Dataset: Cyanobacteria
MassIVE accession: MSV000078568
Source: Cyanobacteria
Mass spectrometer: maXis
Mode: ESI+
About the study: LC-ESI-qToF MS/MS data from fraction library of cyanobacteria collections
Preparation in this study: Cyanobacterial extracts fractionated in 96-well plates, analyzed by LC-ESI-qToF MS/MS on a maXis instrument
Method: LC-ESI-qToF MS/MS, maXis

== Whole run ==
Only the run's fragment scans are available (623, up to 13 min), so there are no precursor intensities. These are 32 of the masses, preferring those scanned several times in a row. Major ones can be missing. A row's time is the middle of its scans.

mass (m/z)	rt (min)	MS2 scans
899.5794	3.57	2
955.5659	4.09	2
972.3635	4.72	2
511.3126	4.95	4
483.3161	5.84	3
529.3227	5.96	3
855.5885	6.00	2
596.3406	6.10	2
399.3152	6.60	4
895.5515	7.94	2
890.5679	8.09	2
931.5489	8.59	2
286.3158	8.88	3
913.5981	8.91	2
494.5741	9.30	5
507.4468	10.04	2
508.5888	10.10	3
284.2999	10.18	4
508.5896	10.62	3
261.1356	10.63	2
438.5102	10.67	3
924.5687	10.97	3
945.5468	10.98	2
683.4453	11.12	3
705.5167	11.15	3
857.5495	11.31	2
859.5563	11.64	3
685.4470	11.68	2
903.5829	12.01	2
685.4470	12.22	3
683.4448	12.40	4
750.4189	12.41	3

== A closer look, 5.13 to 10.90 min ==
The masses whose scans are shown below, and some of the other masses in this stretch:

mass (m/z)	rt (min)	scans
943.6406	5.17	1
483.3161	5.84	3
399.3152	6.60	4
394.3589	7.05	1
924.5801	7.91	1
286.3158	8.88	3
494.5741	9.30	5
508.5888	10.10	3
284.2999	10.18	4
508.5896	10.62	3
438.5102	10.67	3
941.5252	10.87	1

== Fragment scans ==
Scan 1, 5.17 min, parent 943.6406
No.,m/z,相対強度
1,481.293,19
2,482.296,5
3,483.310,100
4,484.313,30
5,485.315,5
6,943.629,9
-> Best ion formula, uncertain: C56H88NaO10+. (p = 0.84)

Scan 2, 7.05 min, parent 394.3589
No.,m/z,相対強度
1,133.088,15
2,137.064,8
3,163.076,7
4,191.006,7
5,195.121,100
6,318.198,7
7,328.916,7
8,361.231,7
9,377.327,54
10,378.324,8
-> Likely formula C21H44O5 ([M+NH4]+, ion C21H48NO5+). (p = 0.74).
Chance of each structure for C21H44O5 [M+NH4]+: 2-[2-[2-(2-tridecoxyethoxy)ethoxy]ethoxy]ethanol, CCCCCCCCCCCCCOCCOCCOCCOCCO 0.10; not listed 0.90
Annotated peaks: 195.121 = C8H19O5+; 377.327 = C21H45O5+; 378.324 = C20H44NO5+

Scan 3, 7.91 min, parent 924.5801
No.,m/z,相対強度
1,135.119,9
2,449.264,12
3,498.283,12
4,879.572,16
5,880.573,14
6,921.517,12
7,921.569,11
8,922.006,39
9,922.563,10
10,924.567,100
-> Best ion formula, uncertain: C51H84NNaO10P+. This ion alone may not settle the call. (p = 0.67).
Annotated peaks: 135.119 = C10H15+; 880.573 = C50H84NNaO8P+

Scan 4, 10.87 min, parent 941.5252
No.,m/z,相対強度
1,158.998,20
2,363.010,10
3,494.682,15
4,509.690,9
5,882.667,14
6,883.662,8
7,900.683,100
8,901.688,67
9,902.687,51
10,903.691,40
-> Best ion formula, uncertain: C55H74KN4O7+. This ion alone may not settle the call. Some main peaks are unassigned, so the spectrum may be mixed.

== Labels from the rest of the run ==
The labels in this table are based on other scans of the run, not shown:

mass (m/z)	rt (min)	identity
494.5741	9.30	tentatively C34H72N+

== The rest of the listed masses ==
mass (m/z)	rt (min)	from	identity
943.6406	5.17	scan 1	tentatively C56H88NaO10+
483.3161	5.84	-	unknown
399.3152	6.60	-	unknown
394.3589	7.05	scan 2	probably C21H44O5 [M+NH4]+
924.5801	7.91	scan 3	tentatively C51H84NNaO10P+
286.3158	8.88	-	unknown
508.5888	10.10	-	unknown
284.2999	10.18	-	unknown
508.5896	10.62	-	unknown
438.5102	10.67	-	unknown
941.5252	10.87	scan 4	tentatively C55H74KN4O7+ (the spectrum may be mixed)